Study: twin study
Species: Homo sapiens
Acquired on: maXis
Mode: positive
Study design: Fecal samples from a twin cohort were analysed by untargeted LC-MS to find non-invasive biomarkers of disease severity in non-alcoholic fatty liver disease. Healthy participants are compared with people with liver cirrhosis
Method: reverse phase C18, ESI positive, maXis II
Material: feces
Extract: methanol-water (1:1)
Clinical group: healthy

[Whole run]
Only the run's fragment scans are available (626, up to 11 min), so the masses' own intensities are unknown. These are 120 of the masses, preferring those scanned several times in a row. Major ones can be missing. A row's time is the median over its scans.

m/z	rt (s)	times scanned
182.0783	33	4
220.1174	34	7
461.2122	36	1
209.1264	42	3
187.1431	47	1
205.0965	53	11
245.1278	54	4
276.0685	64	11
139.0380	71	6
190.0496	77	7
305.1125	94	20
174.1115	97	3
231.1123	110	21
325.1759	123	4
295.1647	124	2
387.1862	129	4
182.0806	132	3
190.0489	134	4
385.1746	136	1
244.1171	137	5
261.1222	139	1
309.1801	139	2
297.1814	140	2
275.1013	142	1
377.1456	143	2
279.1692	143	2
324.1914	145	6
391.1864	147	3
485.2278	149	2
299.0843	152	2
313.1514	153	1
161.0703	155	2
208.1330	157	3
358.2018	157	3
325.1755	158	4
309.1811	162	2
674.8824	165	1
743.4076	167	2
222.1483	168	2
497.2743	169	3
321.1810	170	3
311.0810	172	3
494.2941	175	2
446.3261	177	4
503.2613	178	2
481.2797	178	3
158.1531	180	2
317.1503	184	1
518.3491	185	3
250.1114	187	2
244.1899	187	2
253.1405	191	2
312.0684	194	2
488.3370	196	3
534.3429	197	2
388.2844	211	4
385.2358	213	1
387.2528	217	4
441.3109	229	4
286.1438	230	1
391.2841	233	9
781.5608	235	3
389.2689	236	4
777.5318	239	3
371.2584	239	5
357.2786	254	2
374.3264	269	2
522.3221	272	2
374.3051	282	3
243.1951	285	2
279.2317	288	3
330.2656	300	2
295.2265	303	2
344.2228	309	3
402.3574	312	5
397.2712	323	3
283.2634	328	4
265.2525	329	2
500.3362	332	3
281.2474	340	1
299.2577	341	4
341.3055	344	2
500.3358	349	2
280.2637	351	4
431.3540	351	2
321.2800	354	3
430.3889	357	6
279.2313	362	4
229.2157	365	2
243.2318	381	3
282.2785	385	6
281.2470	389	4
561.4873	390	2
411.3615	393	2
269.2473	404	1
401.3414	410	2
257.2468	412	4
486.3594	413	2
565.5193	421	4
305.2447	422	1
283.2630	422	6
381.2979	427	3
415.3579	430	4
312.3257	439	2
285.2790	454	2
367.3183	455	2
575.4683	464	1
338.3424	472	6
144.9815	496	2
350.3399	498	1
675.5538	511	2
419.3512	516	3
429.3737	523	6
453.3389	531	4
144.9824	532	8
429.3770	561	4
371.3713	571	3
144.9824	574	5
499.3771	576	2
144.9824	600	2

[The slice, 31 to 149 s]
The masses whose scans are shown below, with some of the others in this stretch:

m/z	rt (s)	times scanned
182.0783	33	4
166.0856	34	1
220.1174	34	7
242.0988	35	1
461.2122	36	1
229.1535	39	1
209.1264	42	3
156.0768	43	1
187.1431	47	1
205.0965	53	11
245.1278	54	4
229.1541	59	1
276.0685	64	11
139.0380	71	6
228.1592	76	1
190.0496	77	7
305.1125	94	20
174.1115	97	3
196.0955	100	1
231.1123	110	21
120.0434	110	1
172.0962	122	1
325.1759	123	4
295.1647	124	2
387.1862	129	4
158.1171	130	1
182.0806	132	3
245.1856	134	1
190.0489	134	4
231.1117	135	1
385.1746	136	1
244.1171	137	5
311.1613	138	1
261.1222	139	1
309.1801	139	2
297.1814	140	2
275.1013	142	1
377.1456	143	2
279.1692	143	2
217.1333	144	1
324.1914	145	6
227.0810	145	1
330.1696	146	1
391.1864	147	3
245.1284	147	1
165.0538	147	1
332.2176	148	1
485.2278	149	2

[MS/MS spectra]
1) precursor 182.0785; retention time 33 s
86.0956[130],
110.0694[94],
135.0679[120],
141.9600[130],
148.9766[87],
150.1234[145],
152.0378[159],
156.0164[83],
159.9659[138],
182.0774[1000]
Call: Ion formula C7H13NNaO3+; adduct and structure open. This ion alone may not settle the call.

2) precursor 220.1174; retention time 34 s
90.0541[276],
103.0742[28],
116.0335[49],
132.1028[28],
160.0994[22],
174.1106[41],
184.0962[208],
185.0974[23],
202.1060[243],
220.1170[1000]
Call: C9H17NO5, [M+H]+: pantothenic acid or an isomer (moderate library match). CC(C)(CO)C(O)C(=O)NCCC(=O)O. Class: Organic oxygen compounds > Organooxygen compounds.

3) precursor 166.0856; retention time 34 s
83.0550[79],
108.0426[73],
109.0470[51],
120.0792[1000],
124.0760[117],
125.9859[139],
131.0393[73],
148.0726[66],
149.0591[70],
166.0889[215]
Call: Fragments: 149.0591 C9H9O2+, 124.0760 C7H10NO+, 120.0792 C8H10N+. Ion C9H12NO2+, likely [M+H]+ of C9H11NO2; structure open. Estimated probability 0.98.
Candidates for C9H11NO2 [M+H]+, with the chance of each:
  Phenylalanine, NC(Cc1ccccc1)C(=O)O: 19%
  other: 81%

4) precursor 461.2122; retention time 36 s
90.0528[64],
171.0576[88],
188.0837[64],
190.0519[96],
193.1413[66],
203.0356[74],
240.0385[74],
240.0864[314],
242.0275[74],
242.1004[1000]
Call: Comes out with scan 2, and together they fit one molecule, C9H17NO5, as [M+H]+ there and [2M+Na]+ here. Likely pantothenic acid, CC(C)(CO)C(O)C(=O)NCCC(=O)O (C9H17NO5, [2M+Na]+). This ion alone may not settle the call. Estimated probability 0.71.

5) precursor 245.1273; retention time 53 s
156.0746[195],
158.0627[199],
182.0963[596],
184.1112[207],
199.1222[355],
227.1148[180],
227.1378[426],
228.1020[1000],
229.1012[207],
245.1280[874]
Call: Peaks explained: 228.1020 C14H14NO2+, 199.1222 C13H15N2+, 182.0963 C13H12N+. Ion formula C14H17N2O2+; adduct and structure open. Estimated probability 0.90.

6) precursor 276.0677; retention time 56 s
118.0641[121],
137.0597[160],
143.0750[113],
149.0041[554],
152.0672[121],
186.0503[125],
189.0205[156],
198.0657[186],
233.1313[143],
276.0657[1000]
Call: Fragments with one fitting formula: 118.0641 C8H8N+. Tentative formulas, best first: C14H14NO3S+, score 0.27. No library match.

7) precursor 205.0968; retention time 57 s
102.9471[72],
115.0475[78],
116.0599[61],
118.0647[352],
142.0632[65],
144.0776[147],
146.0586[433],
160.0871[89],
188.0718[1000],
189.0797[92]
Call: Ion formula C11H13N2O2+; adduct and structure open. This scan alone may not settle the call.

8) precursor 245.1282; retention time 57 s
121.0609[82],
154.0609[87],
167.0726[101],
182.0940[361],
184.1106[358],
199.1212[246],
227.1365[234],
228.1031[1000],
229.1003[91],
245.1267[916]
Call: Precursor loses CH2O2 to 199.1212. Assigned product ions: 199.1212 C13H15N2+, 184.1106 C13H14N+. Ion C14H17N2O2+, likely [M+H]+ of C14H16N2O2; structure open.

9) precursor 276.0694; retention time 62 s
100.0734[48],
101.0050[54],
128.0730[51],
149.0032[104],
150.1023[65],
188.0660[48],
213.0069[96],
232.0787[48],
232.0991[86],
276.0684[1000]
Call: Precursor loses CO2 to 232.0787. No confident formula. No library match.

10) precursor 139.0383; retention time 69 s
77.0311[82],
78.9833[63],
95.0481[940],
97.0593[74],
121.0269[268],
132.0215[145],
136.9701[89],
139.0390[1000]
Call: Precursor loses H2O to 121.0269, CO2 to 95.0481. Assigned ions: 121.0269 C7H5O2+, 95.0481 C6H7O+. Ion C7H7O3+, likely [M+H]+ of C7H6O3; structure open. Estimated probability 0.70.
Candidates for C7H6O3 [M+H]+, with the chance of each:
  Salicylic acid, O=C(O)c1ccccc1O: 7%
  1,3-dioxaspiro[3.5]nona-6,7-dien-2-one, O=C1OC2(CC=C=CC2)O1: 6%
  4-Hydroxybenzoic acid, O=C(O)c1ccc(O)cc1: 4%
  other: 83%

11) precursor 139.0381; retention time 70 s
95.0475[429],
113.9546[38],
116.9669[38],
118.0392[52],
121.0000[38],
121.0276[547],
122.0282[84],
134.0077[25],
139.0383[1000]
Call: Precursor loses H2O to 121.0276, CO2 to 95.0475. Likely 4-Hydroxybenzoic acid, O=C(O)c1ccc(O)cc1 (C7H6O3, [M+H]+). This scan alone may not settle the call. Estimated probability 0.73.
Candidates for C7H6O3 [M+H]+, with the chance of each:
  4-Hydroxybenzoic acid, O=C(O)c1ccc(O)cc1: 73%
  3-hydroxybenzoic acid, O=C(O)c1cccc(O)c1: 6%
  other: 21%

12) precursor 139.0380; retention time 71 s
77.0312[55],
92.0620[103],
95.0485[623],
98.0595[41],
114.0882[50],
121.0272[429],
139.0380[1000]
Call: Precursor loses H2O to 121.0272, CO2 to 95.0485. Ion C7H7O3+, likely [M+H]+ of C7H6O3; structure open. Estimated probability 0.72.
Candidates for C7H6O3 [M+H]+, with the chance of each:
  Salicylic acid, O=C(O)c1ccccc1O: 7%
  1,3-dioxaspiro[3.5]nona-6,7-dien-2-one, O=C1OC2(CC=C=CC2)O1: 6%
  4-Hydroxybenzoic acid, O=C(O)c1ccc(O)cc1: 4%
  other: 83%

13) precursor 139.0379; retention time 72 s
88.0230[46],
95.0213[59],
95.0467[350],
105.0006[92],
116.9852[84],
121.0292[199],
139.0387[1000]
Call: Precursor loses CO2 to 95.0467. Ion formula C7H7O3+; adduct and structure open. This scan alone may not settle the call.

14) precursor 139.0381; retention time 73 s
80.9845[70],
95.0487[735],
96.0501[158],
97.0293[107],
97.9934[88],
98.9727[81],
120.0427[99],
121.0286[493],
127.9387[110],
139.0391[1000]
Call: Precursor loses CO2 to 95.0487. Likely 4-Hydroxybenzoic acid, O=C(O)c1ccc(O)cc1 (C7H6O3, [M+H]+). This scan alone may not settle the call. Estimated probability 0.72.
Candidates for C7H6O3 [M+H]+, with the chance of each:
  4-Hydroxybenzoic acid, O=C(O)c1ccc(O)cc1: 72%
  3-hydroxybenzoic acid, O=C(O)c1cccc(O)c1: 6%
  other: 22%

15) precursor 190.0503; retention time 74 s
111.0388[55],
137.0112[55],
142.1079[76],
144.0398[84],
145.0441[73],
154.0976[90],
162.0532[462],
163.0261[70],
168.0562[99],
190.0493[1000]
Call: Ion C10H8NO3+, likely [M+H]+ of C10H7NO3; structure open.

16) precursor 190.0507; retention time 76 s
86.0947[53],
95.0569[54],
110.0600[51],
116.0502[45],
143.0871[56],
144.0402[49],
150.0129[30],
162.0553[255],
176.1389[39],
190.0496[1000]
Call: Precursor loses CO to 162.0553, C2H2O3 to 116.0502. Ion formula C10H8NO3+; adduct and structure open. This scan alone may not settle the call.

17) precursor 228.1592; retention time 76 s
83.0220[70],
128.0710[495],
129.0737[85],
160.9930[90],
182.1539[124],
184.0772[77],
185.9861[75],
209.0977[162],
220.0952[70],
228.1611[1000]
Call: Precursor loses CH2O2 to 182.1539. Fragments with one fitting formula: 128.0710 C6H10NO2+. No confident formula. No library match.

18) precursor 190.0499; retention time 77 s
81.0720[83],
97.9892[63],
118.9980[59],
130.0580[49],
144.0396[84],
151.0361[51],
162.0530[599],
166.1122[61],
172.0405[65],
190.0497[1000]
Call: Ion formula C10H8NO3+; adduct and structure open.

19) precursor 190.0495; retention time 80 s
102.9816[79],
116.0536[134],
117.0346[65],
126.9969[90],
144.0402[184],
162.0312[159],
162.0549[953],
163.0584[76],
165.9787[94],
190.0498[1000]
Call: Precursor loses CO to 162.0549. Likely Kynurenic acid, O=C(O)c1cc(=O)c2ccccc2[nH]1 (C10H7NO3, [M+H]+). This scan alone may not settle the call. Estimated probability 0.76.
Candidates for C10H7NO3 [M+H]+, with the chance of each:
  Kynurenic acid, O=C(O)c1cc(=O)c2ccccc2[nH]1: 76%
  8-hydroxy-2-quinolinecarboxylic acid, O=C(O)c1ccc2cccc(O)c2n1: 3%
  other: 21%

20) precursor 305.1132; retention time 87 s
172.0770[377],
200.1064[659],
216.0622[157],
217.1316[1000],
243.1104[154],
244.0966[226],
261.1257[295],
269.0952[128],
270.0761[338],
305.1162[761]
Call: Precursor loses H2O + NH3 to 270.0761. No confident formula. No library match.

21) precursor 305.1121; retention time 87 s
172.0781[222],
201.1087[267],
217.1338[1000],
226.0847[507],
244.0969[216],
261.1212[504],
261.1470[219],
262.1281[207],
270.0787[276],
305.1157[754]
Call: Precursor loses CO2 to 261.1212. Tentative formulas, best first: C15H17N2O5+, score 0.79. The first would be C15H16N2O5 as [M+H]+. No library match.

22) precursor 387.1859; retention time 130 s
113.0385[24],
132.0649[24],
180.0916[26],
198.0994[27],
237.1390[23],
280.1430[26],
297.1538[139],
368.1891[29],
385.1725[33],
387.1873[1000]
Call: Fragments with one fitting formula: 132.0649 C5H10NO3+, 113.0385 C9H5+. No confident formula. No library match.

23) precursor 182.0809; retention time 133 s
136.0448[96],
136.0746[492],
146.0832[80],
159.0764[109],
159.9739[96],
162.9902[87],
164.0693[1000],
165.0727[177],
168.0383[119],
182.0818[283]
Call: Precursor loses H2O to 164.0693, CH2O2 to 136.0746. Ion C9H12NO3+, likely [M+H]+ of C9H11NO3; structure open. This scan alone may not settle the call. Estimated probability 0.84.

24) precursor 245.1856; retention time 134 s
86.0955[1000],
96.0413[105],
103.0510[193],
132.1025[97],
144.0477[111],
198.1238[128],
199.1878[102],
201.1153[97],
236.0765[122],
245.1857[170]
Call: Ion C12H25N2O3+, likely [M+H]+ of C12H24N2O3; structure open. Estimated probability 0.90. Likely class: Carboxylic acids and derivatives.
Candidates for C12H24N2O3 [M+H]+, with the chance of each:
  Leucylleucine, CC(C)CC(N)C(=O)NC(CC(C)C)C(=O)O: 22%
  H-Leu-Ile-OH, CCC(C)C(NC(=O)C(N)CC(C)C)C(=O)O: 7%
  other: 71%

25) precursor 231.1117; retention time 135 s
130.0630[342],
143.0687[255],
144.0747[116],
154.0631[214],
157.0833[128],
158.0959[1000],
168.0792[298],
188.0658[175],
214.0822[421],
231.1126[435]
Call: Ion formula C13H15N2O2+; adduct and structure open. This scan alone may not settle the call.

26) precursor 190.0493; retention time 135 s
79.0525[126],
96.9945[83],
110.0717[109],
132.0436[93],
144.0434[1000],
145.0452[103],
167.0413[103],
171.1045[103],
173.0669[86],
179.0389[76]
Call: Ion C10H8NO3+, likely [M+H]+ of C10H7NO3; structure open. Estimated probability 0.93.

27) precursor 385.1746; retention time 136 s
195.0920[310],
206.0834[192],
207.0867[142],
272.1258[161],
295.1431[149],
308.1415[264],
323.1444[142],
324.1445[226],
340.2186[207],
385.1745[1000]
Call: Best ion formula, uncertain: C21H25N2O5+. This scan alone may not settle the call.

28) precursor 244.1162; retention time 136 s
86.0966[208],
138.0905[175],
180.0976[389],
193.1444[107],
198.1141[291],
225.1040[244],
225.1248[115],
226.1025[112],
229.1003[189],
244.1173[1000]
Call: Best ion formula, uncertain: C11H18NO5+. This scan alone may not settle the call.

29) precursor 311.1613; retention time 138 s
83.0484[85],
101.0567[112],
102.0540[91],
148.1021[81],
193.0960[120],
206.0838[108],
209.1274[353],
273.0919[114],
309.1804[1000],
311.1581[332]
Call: Fragments with one fitting formula: 102.0540 C4H8NO2+. No confident formula. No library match.

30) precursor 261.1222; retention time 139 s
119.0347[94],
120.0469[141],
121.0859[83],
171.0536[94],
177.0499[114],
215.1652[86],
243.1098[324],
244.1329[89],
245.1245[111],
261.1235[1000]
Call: Precursor loses H2O to 243.1098. Best ion formula, uncertain: C14H17N2O3+. This scan alone may not settle the call.

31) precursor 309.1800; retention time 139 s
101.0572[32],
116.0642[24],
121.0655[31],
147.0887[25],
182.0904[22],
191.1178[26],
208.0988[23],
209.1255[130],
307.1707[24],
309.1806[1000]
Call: Best ion formula, uncertain: C16H25N2O4+. This scan alone may not settle the call.

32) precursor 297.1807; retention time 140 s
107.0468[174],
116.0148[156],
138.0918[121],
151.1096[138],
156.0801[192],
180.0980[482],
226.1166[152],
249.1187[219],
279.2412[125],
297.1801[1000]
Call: Best ion formula, uncertain: C15H25N2O4+. This scan alone may not settle the call. Much of the strong signal is not assigned to this ion.

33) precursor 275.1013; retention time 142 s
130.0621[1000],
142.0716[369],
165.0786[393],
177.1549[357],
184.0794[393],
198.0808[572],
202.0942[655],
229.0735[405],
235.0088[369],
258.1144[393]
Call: Best ion formula, uncertain: C14H15N2O4+. This scan alone may not settle the call.

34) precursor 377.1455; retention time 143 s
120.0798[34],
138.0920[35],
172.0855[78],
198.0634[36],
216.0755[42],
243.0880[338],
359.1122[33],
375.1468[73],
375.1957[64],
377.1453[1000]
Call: Likely Riboflavin, Cc1cc2nc3c(=O)[nH]c(=O)nc-3n(CC(O)C(O)C(O)CO)c2cc1C (C17H20N4O6, [M+H]+). Estimated probability 0.80.
Candidates for C17H20N4O6 [M+H]+, with the chance of each:
  Riboflavin, Cc1cc2nc3c(=O)[nH]c(=O)nc-3n(CC(O)C(O)C(O)CO)c2cc1C: 80%
  Cc1cc2nc3[nH]c(=O)n(CC(O)C(O)C(O)CO)c(=O)c3nc2cc1C: 7%
  Cc1ccc2c(nc3c(=O)[nH]c(=O)nc-3n2CC(O)C(O)C(O)CO)c1C: 4%
  other: 9%

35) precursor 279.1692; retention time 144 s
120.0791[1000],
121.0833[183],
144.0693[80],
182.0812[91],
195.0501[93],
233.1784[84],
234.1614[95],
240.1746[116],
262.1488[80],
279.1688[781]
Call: Ion C15H23N2O3+, likely [M+H]+ of C15H22N2O3; structure open. Estimated probability 0.76. Likely class: Carboxylic acids and derivatives. This scan alone may not settle the call.
Candidates for C15H22N2O3 [M+H]+, with the chance of each:
  Phenylalanylisoleucine, CCC(C)C(NC(=O)C(N)Cc1ccccc1)C(=O)O: 13%
  H-Phe-Leu-OH, CC(C)CC(NC(=O)C(N)Cc1ccccc1)C(=O)O: 3%
  CC(C)(C)C(NC(=O)C(N)Cc1ccccc1)C(=O)O: 3%
  other: 81%

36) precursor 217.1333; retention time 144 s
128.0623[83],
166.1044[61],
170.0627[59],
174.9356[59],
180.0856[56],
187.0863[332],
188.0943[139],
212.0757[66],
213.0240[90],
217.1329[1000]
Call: Best ion formula, uncertain: C13H17N2O+.

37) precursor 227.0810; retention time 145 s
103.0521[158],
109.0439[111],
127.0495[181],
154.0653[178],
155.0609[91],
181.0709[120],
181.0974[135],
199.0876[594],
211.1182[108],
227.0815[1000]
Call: Assigned ions: 154.0653 C11H8N+, 127.0495 C5H7N2O2+. Ion C13H11N2O2+, likely [M+H]+ of C13H10N2O2; structure open.

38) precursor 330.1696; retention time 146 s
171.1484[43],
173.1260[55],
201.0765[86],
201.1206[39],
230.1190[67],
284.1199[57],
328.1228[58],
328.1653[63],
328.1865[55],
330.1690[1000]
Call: Best ion formula, uncertain: C19H24NO4+.

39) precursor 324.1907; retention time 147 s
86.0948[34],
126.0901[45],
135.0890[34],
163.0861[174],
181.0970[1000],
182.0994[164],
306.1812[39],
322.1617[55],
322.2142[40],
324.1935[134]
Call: Ion C16H26N3O4+, likely [M+H]+ of C16H25N3O4; structure open. This scan alone may not settle the call. Estimated probability 0.73.

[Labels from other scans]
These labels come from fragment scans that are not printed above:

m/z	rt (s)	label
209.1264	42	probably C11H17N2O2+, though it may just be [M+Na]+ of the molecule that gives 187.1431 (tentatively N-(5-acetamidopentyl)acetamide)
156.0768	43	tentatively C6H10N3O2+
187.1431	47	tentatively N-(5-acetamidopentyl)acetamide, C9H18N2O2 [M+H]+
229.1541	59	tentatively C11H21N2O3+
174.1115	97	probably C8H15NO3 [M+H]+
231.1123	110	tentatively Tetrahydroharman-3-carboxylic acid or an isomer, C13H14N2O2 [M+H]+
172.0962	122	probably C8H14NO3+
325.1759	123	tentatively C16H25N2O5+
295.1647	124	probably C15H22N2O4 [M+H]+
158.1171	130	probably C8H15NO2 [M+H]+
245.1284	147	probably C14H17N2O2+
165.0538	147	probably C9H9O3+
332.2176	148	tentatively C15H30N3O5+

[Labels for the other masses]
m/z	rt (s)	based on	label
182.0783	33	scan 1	probably C7H13NNaO3+
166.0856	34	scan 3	probably C9H11NO2 [M+H]+
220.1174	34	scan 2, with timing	probably [M+H]+ of the molecule that gives 461.2122 (likely pantothenic acid)
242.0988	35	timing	probably [M+Na]+ of the molecule that gives 461.2122 (likely pantothenic acid)
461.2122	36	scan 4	likely pantothenic acid, C9H17NO5 [2M+Na]+
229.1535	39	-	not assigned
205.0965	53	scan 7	probably C11H13N2O2+
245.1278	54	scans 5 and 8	probably C14H16N2O2 [M+H]+
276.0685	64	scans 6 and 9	not assigned
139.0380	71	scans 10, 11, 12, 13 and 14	likely 4-Hydroxybenzoic acid, C7H6O3 [M+H]+
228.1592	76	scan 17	not assigned
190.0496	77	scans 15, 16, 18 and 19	likely Kynurenic acid, C10H7NO3 [M+H]+
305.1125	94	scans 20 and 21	not assigned
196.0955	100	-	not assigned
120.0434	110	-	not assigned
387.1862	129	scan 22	not assigned
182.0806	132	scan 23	probably C9H11NO3 [M+H]+
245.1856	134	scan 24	probably C12H24N2O3 [M+H]+
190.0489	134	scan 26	probably C10H7NO3 [M+H]+
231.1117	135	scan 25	probably C13H15N2O2+
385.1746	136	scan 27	tentatively C21H25N2O5+
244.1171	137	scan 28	tentatively C11H18NO5+
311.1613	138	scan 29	not assigned
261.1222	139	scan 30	tentatively C14H17N2O3+
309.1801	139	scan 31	tentatively C16H25N2O4+
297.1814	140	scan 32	tentatively C15H25N2O4+ (the spectrum may be mixed)
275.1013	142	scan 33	tentatively C14H15N2O4+
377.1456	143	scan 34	likely Riboflavin, C17H20N4O6 [M+H]+
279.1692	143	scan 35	probably C15H22N2O3 [M+H]+
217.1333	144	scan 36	tentatively C13H17N2O+
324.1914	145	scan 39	probably C16H25N3O4 [M+H]+
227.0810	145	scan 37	probably C13H10N2O2 [M+H]+
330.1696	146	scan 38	tentatively C19H24NO4+
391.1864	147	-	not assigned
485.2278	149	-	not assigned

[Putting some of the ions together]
- At 36 s, 3 masses probably come from one molecule, likely pantothenic acid (C9H17NO5): 461.2122 [2M+Na]+, 220.1174 [M+H]+ and 242.0988 [M+Na]+.